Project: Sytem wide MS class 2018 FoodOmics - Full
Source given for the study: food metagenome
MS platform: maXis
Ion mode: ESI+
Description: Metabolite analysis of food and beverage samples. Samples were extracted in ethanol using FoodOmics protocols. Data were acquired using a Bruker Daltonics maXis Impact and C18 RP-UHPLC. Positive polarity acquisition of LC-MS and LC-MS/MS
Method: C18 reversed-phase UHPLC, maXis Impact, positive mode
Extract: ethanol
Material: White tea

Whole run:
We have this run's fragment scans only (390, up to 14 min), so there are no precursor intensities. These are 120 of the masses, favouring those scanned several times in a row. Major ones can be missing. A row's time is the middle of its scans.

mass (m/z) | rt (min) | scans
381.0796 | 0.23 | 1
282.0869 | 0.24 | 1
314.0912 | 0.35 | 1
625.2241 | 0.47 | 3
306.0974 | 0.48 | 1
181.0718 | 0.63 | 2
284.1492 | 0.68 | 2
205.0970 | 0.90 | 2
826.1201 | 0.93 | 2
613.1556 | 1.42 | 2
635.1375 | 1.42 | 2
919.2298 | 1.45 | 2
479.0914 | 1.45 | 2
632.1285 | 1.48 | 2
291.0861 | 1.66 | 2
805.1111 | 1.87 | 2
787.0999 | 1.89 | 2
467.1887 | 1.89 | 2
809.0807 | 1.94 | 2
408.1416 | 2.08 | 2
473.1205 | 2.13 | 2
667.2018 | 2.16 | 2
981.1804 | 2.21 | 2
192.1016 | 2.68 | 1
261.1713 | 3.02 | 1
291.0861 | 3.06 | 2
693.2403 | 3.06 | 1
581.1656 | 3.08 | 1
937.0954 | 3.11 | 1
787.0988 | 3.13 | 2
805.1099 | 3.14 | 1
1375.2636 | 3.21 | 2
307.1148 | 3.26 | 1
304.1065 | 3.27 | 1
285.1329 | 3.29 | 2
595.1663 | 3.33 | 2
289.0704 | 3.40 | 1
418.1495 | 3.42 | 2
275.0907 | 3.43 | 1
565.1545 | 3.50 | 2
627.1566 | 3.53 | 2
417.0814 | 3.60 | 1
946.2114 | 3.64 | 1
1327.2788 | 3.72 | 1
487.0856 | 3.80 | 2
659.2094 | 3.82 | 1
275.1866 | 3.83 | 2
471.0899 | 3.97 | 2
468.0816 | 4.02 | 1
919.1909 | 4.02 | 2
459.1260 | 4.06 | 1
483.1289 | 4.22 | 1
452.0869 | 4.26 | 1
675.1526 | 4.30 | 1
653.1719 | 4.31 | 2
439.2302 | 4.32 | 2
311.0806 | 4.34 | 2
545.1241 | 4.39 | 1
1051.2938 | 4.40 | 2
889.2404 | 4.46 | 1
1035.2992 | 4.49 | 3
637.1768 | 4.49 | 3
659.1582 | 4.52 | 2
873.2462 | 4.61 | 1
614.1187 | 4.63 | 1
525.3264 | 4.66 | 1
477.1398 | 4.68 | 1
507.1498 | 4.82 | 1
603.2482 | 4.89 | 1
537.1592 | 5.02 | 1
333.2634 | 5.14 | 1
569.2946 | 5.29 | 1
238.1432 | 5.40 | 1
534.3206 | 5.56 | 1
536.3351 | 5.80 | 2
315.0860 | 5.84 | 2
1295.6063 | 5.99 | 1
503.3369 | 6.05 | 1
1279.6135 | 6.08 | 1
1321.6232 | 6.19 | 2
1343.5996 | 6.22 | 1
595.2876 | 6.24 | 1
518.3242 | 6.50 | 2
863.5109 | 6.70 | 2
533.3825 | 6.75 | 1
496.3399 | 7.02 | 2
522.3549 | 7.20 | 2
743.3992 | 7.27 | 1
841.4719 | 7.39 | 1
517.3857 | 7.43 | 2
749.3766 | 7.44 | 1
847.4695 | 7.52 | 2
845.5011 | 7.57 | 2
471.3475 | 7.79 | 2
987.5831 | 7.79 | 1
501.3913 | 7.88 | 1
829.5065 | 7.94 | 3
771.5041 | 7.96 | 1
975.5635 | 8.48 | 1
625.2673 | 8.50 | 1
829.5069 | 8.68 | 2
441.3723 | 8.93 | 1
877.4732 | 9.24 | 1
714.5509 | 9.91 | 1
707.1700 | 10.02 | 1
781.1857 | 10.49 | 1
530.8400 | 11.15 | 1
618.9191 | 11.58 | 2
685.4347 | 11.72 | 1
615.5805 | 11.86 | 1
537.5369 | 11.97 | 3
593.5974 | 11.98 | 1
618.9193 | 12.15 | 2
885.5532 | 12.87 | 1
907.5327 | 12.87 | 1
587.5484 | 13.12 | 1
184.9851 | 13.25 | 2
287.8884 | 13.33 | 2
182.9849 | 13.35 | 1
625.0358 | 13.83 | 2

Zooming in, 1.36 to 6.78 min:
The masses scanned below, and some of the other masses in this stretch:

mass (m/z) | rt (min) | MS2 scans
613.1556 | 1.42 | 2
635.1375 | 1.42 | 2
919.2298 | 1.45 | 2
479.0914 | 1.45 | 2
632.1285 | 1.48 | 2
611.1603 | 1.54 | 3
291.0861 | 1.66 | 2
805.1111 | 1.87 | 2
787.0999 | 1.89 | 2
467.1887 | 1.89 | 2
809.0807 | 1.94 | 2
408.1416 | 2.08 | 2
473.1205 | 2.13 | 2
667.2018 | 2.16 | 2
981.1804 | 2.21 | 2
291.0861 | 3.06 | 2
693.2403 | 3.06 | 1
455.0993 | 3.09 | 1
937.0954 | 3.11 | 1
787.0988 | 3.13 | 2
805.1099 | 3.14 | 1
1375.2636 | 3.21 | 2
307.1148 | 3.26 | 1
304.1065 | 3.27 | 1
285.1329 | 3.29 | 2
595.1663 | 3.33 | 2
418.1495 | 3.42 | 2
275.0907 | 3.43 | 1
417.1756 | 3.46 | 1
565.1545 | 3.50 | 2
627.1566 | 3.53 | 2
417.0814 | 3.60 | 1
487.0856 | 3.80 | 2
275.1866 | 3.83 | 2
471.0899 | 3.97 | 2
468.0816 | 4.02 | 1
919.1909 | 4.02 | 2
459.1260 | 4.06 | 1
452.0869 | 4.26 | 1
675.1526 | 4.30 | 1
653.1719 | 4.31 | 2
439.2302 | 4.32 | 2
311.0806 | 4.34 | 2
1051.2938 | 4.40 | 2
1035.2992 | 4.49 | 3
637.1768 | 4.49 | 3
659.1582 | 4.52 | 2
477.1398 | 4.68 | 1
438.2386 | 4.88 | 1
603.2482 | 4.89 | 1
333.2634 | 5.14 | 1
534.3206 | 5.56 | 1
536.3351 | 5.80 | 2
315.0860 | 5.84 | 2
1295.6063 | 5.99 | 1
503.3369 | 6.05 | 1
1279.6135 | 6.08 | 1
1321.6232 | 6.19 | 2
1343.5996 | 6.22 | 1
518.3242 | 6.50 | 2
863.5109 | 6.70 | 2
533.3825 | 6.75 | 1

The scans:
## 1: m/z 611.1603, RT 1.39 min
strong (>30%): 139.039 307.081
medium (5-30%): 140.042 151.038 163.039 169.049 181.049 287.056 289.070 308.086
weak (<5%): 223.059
Ion formula C27H31O16+; adduct and structure open. Confidence 0.91. Likely class: Flavonoids.
Peak formulas, by exact mass: 307.081 = C15H15O7+; 289.070 = C15H13O6+; 287.056 = C15H11O6+; 181.049 = C9H9O4+; 169.049 = C8H9O4+; 163.039 = C9H7O3+; 151.038 = C8H7O3+; 139.039 = C7H7O3+

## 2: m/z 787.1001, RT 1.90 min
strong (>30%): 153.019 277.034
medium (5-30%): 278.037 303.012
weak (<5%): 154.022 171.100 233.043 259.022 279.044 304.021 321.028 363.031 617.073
C34H27O22+; most likely C34H26O22 as [M+H]+. No structure assigned. Confidence 0.96. Likely class: Tannins.
Structure candidates for C34H26O22 [M+H]+, most likely first: 11% Tellimagrandin I, O=C(OC1C(O)OC2COC(=O)c3cc(O)c(O)c(O)c3-c3c(cc(O)c(O)c3O)C(=O)OC2C1OC(=O)c1cc(O)c(O)c(O)c1)c1cc(O)c(O)c(O)c1; 4% O=C(OCC1OC(OC(=O)c2cc(O)c(O)c(O)c2)C(O)C2OC(=O)c3cc(O)c(O)c(O)c3-c3c(cc(O)c(O)c3O)C(=O)OC12)c1cc(O)c(O)c(O)c1; 85% something else
Peak formulas, by exact mass: 277.034 = C13H9O7+; 153.019 = C7H5O4+

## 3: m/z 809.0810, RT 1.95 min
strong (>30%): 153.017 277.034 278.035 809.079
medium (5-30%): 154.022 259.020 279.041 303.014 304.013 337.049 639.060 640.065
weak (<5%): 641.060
Comes out with scan 2, and together they fit one molecule, C34H26O22, as [M+H]+ there and [M+Na]+ here. So this ion is probably C34H26NaO22+.
Peak formulas, by exact mass: 809.079 = C34H26NaO22+ (precursor); 277.034 = C13H9O7+; 259.020 = C11H8NaO6+; 153.017 = C7H5O4+

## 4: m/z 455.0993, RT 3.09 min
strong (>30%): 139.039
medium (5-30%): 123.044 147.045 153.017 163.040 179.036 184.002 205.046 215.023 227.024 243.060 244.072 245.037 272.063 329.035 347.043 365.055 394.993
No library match. Formula: undetermined. Small ions: 139.039 C7H7O3+, 123.044 C7H7O2+.

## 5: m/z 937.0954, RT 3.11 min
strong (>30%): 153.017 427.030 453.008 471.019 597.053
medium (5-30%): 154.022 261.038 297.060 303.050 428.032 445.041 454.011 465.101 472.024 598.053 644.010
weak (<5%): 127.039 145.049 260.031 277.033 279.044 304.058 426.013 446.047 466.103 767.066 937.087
C41H29O26+; most likely C41H28O26 as [M+H]+. No structure assigned. Confidence 0.81.
Structure candidates for C41H28O26 [M+H]+, most likely first: 11% O=C(OC1C(O)OC2COC(=O)c3cc4c(c(O)c3-c3c(cc(O)c(O)c3O)C(=O)OC2C1OC(=O)c1cc(O)c(O)c(O)c1)OC(=O)c1cc(O)c(O)c(O)c1O4)c1cc(O)c(O)c(O)c1 (in silico); 89% something else
Peak formulas, by exact mass: 937.087 = C41H29O26+ (precursor); 597.053 = C27H17O16+; 471.019 = C21H11O13+; 445.041 = C20H13O12+; 427.030 = C20H11O11+; 303.050 = C15H11O7+; 297.060 = C13H13O8+; 277.033 = C13H9O7+; 261.038 = C13H9O6+; 153.017 = C7H5O4+

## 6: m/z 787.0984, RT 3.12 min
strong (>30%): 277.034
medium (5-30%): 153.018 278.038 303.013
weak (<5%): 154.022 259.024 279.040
C34H27O22+; most likely C34H26O22 as [M+H]+. No structure assigned. Confidence 0.96. Likely class: Tannins.
Structure candidates for C34H26O22 [M+H]+, most likely first: 11% Tellimagrandin I, O=C(OC1C(O)OC2COC(=O)c3cc(O)c(O)c(O)c3-c3c(cc(O)c(O)c3O)C(=O)OC2C1OC(=O)c1cc(O)c(O)c(O)c1)c1cc(O)c(O)c(O)c1; 4% O=C(OCC1OC(OC(=O)c2cc(O)c(O)c(O)c2)C(O)C2OC(=O)c3cc(O)c(O)c(O)c3-c3c(cc(O)c(O)c3O)C(=O)OC12)c1cc(O)c(O)c(O)c1; 85% something else
Peak formulas, by exact mass: 277.034 = C13H9O7+; 153.018 = C7H5O4+

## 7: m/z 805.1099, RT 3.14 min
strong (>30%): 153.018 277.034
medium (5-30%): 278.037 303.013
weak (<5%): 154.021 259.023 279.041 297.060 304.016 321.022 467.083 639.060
C34H29O23+; most likely C34H28O23 as [M+H]+. No structure assigned. Confidence 0.78. Likely class: Tannins.
Peak formulas, by exact mass: 277.034 = C13H9O7+; 153.018 = C7H5O4+

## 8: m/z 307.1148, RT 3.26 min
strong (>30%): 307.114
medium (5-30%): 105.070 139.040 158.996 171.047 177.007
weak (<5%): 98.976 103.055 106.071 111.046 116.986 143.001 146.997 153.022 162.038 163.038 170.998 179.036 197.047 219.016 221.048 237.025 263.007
Ion formula C14H20NaO6+; adduct and structure open. This ion alone may not settle the call.

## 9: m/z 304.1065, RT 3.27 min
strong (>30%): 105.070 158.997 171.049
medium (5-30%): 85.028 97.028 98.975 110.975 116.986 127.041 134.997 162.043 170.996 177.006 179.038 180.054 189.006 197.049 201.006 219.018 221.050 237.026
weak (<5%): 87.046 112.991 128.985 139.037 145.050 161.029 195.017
Likely calcium adduct ion: CaC11H22NO6+. Confidence 0.52.

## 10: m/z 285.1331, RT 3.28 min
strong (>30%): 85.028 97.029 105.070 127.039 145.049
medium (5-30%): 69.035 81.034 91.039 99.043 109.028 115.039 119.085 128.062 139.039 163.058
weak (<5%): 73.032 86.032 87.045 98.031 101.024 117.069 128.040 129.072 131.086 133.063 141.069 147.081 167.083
Formula C14H20O6, ion [M+H]+. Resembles Phenylethyl 2-Glucoside (OCC1OC(OCCc2ccccc2)C(O)C(O)C1O) but not peak for peak; possibly an isomer. (Organic oxygen compounds / Organooxygen compounds).
Peak formulas, by exact mass: 145.049 = C6H9O4+; 127.039 = C6H7O3+; 119.085 = C9H11+; 115.039 = C5H7O3+; 109.028 = C6H5O2+; 105.070 = C8H9+; 97.029 = C5H5O2+; 91.039 = C3H7O3+; 85.028 = C4H5O2+; 81.034 = C5H5O+

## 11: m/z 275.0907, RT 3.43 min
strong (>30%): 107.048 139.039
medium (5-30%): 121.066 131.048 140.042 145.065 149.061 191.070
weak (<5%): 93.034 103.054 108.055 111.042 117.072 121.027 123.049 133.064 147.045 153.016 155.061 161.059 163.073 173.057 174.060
C15H14O5, seen as [M+H]+. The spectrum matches Afzelechin, c1(O)ccc(C2Oc3cc(O)cc(O)c3CC2O)cc1 (MSI level 2). (Phenylpropanoids and polyketides > Flavonoids).
Peak formulas, by exact mass: 191.070 = C11H11O3+ (loss of C4H4O2); 161.059 = C10H9O2+; 145.065 = C10H9O+; 139.039 = C7H7O3+; 107.048 = C7H7O+ hydroxybenzyl; 103.054 = C8H7+; 93.034 = C6H5O+ (piece *c1ccc(O)cc1)

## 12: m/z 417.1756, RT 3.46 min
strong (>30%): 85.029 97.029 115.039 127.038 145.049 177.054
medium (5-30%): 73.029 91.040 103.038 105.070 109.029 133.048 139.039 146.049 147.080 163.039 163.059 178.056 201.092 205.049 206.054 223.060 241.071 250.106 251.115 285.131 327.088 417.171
C19H29O10+; most likely C19H28O10 as [M+H]+. No structure assigned. Confidence 0.96. Likely class: Organooxygen compounds.
Structure candidates for C19H28O10 [M+H]+, most likely first: 21% Phenylethyl primeveroside, OC1COC(OCC2OC(OCCc3ccccc3)C(O)C(O)C2O)C(O)C1O; 11% Glucopyranoside, 2-phenylethyl 2-O-beta-D-xylopyranosyl-, OCC1OC(OCCc2ccccc2)C(OC2OCC(O)C(O)C2O)C(O)C1O; 68% something else
Peak formulas, by exact mass: 417.171 = C19H29O10+ (precursor); 285.131 = C14H21O6+; 223.060 = C11H11O5+; 205.049 = C11H9O4+; 177.054 = C10H9O3+; 163.059 = C6H11O5+; 163.039 = C9H7O3+; 147.080 = C10H11O+; 145.049 = C6H9O4+; 139.039 = C7H7O3+; 127.038 = C6H7O3+; 115.039 = C5H7O3+; 109.029 = C6H5O2+; 105.070 = C8H9+; 103.038 = C4H7O3+; 97.029 = C5H5O2+; 91.040 = C3H7O3+; 85.029 = C4H5O2+; 73.029 = C3H5O2+

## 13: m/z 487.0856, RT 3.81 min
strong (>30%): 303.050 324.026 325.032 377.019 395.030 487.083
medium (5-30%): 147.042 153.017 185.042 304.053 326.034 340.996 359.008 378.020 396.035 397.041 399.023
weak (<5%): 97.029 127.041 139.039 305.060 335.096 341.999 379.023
Ion formula C21H20NaO12+; adduct and structure open.

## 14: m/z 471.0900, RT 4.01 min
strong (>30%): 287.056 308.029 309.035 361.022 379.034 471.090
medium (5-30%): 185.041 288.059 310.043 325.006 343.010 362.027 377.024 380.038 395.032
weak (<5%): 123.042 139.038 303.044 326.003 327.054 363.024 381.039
Ion formula C21H20NaO11+; adduct and structure open.

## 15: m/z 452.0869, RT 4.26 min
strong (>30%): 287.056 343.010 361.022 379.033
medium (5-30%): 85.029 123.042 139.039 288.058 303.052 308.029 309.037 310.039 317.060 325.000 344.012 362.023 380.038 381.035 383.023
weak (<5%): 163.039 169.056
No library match. Formula: undetermined. Mass differences fit C3H9NO2 to 361.022. Small ions: 139.039 C7H7O3+.

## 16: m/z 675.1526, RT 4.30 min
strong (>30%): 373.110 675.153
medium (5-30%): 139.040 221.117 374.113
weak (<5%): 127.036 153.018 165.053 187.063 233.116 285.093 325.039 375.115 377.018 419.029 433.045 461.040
[M+Na]+ of C29H32O17; a weak lead is CC(=O)OC1C(Oc2c(-c3ccc(O)c(O)c3)oc3cc(O)cc(O)c3c2=O)OC(COC2OC(C)C(O)C(O)C2O)C(O)C1O or something close to it. Confidence 0.52. Likely class: Flavonoids.
Structure candidates for C29H32O17 [M+Na]+, most likely first: 19% CC(=O)OC1C(Oc2c(-c3ccc(O)c(O)c3)oc3cc(O)cc(O)c3c2=O)OC(COC2OC(C)C(O)C(O)C2O)C(O)C1O; 4% CC(=O)OCC1OC(OC2C(C)OC(Oc3c(-c4ccc(O)c(O)c4)oc4cc(O)cc(O)c4c3=O)C(O)C2O)C(O)C(O)C1O; 77% something else
Peak formulas, by exact mass: 675.153 = C29H32NaO17+ (precursor); 373.110 = C14H22NaO10+; 285.093 = C11H18NaO7+; 221.117 = C13H17O3+

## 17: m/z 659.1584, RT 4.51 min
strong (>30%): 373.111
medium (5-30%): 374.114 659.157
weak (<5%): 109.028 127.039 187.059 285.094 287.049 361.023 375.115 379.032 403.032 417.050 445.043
[M+Na]+ of C29H32O16; a weak lead is CC(=O)OC1C(O)C(CO)OC(Oc2c(-c3ccc(O)cc3)oc3cc(O)cc(O)c3c2=O)C1OC1OC(C)C(O)C(O)C1O or something close to it. Confidence 0.52. Likely class: Flavonoids.
Peak formulas, by exact mass: 659.157 = C29H32NaO16+ (precursor); 187.059 = C8H11O5+

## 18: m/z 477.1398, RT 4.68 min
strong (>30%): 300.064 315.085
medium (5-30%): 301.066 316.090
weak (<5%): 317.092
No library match. Formula: undetermined. Mass differences fit C6H10O5 to 315.085.

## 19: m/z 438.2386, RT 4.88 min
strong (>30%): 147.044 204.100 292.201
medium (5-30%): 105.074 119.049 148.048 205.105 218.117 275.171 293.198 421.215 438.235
[M+H]+ of C25H31N3O4, probably Dicoumaroyl Spermidine, O=C(C=Cc1ccc(O)cc1)NCCCCNCCCNC(=O)C=Cc1ccc(O)cc1. Confidence 0.78.
Structure candidates for C25H31N3O4 [M+H]+, most likely first: 78% Dicoumaroyl Spermidine, O=C(C=Cc1ccc(O)cc1)NCCCCNCCCNC(=O)C=Cc1ccc(O)cc1; 7% O=C1CC(c2ccc(O)cc2)NCCCN(C(=O)C=Cc2ccc(O)cc2)CCCCN1; 15% something else
Peak formulas, by exact mass: 438.235 = C25H32N3O4+ (precursor); 292.201 = C16H26N3O2+; 218.117 = C13H16NO2+ (piece *CCCCNC(=O)C=Cc1ccc(O)cc1); 147.044 = C9H7O2+ coumaroyl acylium; 119.049 = C8H7O+ (piece *C=Cc1ccc(O)cc1)

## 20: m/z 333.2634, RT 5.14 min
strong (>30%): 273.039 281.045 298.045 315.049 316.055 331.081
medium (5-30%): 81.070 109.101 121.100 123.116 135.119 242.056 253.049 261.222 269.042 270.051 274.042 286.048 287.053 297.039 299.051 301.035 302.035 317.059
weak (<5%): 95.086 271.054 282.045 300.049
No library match. Formula: undetermined. Small ions: 123.116 C9H15+, 121.100 C9H13+, 109.101 C8H13+, 81.070 C6H9+.

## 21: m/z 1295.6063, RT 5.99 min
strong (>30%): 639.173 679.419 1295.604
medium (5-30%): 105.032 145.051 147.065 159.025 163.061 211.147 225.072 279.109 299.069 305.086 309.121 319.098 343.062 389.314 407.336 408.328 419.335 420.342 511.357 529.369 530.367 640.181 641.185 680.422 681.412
Best ion formula, uncertain: C62H96NaO27+. Much of the strong signal is not assigned to this ion.

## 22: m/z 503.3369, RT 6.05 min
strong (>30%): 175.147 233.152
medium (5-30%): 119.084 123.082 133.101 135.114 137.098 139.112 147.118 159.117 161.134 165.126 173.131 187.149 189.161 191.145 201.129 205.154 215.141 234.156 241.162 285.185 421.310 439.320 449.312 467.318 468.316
Best ion formula, uncertain: C30H47O6+. The call may need more than this one scan.

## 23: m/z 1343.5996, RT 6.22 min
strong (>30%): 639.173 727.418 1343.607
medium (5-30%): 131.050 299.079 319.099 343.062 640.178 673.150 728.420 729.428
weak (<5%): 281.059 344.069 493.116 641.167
Best ion formula, uncertain: C66H96NaO27+. This ion alone may not settle the call. Much of the strong signal is not assigned to this ion.

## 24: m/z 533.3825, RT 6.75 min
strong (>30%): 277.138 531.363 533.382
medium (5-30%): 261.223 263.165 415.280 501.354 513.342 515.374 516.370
Best ion formula, uncertain: C32H53O6+.

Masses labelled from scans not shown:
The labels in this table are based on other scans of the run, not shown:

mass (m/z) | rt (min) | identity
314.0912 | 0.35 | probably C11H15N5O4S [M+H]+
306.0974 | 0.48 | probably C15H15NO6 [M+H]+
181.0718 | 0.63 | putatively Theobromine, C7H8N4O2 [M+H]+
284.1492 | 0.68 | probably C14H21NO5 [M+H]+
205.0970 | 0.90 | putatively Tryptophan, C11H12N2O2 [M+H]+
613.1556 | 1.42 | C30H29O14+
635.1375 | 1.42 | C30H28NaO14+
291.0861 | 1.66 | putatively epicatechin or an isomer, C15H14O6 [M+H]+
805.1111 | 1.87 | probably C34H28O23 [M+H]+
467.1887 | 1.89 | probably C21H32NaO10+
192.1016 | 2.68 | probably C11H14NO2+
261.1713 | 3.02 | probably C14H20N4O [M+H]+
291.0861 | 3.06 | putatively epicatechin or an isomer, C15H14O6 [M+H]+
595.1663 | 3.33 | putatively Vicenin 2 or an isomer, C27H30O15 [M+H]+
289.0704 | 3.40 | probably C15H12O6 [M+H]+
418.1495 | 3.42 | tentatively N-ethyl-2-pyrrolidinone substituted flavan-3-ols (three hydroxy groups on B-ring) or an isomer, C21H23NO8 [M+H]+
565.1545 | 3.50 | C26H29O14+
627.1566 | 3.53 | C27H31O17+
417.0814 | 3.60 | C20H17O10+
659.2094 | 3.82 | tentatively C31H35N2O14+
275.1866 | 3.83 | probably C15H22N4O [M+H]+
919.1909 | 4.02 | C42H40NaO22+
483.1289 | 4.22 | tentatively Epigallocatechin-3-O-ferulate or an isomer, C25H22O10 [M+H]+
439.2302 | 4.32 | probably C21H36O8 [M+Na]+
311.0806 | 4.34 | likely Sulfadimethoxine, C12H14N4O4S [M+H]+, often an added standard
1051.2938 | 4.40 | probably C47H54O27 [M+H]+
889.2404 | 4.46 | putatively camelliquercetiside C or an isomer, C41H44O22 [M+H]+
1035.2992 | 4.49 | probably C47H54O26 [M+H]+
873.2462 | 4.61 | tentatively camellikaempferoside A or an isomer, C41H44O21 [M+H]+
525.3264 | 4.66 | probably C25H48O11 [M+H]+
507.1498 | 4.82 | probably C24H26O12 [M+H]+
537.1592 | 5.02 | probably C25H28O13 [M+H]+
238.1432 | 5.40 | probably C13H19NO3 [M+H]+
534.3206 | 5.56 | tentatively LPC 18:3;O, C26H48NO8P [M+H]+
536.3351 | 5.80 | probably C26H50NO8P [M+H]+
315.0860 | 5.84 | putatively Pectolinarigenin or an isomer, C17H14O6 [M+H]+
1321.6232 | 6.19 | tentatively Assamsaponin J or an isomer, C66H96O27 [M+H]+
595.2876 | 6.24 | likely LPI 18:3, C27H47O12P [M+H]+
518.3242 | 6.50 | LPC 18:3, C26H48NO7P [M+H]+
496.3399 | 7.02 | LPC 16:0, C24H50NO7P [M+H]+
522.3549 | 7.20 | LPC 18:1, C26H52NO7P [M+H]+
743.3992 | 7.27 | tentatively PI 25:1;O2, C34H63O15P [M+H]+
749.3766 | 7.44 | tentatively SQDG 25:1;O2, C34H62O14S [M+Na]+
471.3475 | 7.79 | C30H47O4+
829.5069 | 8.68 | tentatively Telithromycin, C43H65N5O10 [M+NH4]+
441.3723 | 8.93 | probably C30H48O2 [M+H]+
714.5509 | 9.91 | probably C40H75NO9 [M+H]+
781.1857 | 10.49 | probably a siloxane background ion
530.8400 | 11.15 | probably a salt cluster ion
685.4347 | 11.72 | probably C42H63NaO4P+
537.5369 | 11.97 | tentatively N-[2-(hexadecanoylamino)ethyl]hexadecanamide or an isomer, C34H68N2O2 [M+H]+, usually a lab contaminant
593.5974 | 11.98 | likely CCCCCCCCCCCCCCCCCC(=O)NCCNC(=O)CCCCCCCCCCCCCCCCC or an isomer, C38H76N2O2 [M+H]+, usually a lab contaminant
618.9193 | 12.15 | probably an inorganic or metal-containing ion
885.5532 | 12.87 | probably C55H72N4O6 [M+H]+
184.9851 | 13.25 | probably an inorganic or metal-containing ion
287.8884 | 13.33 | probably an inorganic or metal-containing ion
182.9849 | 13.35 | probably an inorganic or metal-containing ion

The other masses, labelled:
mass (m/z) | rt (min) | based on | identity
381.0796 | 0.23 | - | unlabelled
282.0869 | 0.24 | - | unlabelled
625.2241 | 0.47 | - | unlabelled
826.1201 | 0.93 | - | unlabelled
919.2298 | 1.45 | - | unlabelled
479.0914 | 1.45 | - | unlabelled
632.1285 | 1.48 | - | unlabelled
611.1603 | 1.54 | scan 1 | C27H31O16+
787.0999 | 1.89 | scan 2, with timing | probably [M+H-H2O]+ of the molecule that gives 805.1111 (C34H28O23)
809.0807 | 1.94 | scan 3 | tentatively C34H26NaO22+
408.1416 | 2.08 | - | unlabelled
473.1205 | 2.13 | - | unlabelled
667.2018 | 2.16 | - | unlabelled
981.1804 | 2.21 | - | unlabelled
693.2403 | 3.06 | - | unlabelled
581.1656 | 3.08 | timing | probably [2M+H]+ of the molecule that gives 291.0861 (putatively epicatechin or an isomer)
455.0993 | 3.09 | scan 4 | unlabelled
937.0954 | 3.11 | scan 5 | probably C41H28O26 [M+H]+
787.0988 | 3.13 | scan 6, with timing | probably [M+H-H2O]+ of the molecule that gives 805.1099 (C34H28O23)
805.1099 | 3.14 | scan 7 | probably C34H28O23 [M+H]+
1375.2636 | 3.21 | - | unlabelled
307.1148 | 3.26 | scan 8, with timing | probably [M+Na]+ of the molecule that gives 285.1329 (tentatively Phenylethyl 2-Glucoside or an isomer)
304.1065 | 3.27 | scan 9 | probably a calcium adduct ion
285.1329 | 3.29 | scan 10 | tentatively Phenylethyl 2-Glucoside or an isomer, C14H20O6 [M+H]+
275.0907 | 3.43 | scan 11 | putatively Afzelechin, C15H14O5 [M+H]+
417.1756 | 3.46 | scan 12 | probably C19H28O10 [M+H]+
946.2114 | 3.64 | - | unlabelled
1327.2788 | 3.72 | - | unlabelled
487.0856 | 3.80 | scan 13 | probably C21H20NaO12+
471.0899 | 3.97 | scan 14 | probably C21H20NaO11+
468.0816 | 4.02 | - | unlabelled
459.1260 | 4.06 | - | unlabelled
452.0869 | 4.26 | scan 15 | unlabelled
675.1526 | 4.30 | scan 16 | tentatively CC(=O)OC1C(Oc2c(-c3ccc(O)c(O)c3)oc3cc(O)cc(O)c3c2=O)OC(COC2OC(C)C(O)C(O)C2O)C(O)C1O or an isomer, C29H32O17 [M+Na]+
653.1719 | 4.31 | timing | probably [M+H]+ of the molecule that gives 675.1526 (C29H32O17)
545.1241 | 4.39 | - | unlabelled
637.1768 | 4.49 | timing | probably [M+H]+ of the molecule that gives 659.1582 (C29H32O16)
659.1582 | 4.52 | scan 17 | tentatively CC(=O)OC1C(O)C(CO)OC(Oc2c(-c3ccc(O)cc3)oc3cc(O)cc(O)c3c2=O)C1OC1OC(C)C(O)C(O)C1O or an isomer, C29H32O16 [M+Na]+
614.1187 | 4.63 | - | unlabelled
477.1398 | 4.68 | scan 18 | unlabelled
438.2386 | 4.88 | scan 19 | likely Dicoumaroyl Spermidine, C25H31N3O4 [M+H]+
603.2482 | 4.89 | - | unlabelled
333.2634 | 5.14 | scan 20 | unlabelled
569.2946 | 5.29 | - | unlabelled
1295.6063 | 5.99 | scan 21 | tentatively C62H96NaO27+ (the spectrum may be mixed)
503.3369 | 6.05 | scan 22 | tentatively C30H47O6+
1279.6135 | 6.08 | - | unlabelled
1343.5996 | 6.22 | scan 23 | tentatively C66H96NaO27+ (the spectrum may be mixed)
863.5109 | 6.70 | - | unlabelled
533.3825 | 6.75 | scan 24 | tentatively C32H53O6+
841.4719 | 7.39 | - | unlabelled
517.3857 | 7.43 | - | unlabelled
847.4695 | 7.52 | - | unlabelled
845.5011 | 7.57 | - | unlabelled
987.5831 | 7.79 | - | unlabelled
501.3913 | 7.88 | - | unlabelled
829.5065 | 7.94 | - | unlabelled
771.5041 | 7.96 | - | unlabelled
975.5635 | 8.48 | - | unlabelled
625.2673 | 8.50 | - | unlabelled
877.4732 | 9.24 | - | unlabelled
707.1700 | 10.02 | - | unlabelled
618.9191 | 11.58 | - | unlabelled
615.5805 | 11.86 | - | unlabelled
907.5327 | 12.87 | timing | probably [M+Na]+ of the molecule that gives 885.5532 (C55H72N4O6)
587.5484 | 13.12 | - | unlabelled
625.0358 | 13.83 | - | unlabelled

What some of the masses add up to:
- At 1.87 min, 2 masses probably come from one molecule, C34H28O23: 805.1111 [M+H]+ and 787.0999 [M+H-H2O]+.
- At 3.06 min, 2 masses probably come from one molecule, putatively epicatechin or an isomer (C15H14O6): 291.0861 [M+H]+ and 581.1656 [2M+H]+.
- At 3.14 min, 2 masses probably come from one molecule, C34H28O23: 805.1099 [M+H]+ and 787.0988 [M+H-H2O]+.
- At 3.29 min, 2 masses probably come from one molecule, tentatively Phenylethyl 2-Glucoside or an isomer (C14H20O6): 285.1329 [M+H]+ and 307.1148 [M+Na]+.
- At 4.30 min, 2 masses probably come from one molecule, tentatively CC(=O)OC1C(Oc2c(-c3ccc(O)c(O)c3)oc3cc(O)cc(O)c3c2=O)OC(COC2OC(C)C(O)C(O)C2O)C(O)C1O or an isomer (C29H32O17): 675.1526 [M+Na]+ and 653.1719 [M+H]+.
- At 4.52 min, 2 masses probably come from one molecule, tentatively CC(=O)OC1C(O)C(CO)OC(Oc2c(-c3ccc(O)cc3)oc3cc(O)cc(O)c3c2=O)C1OC1OC(C)C(O)C(O)C1O or an isomer (C29H32O16): 659.1582 [M+Na]+ and 637.1768 [M+H]+.
- At 12.87 min, 2 masses probably come from one molecule, C55H72N4O6: 885.5532 [M+H]+ and 907.5327 [M+Na]+.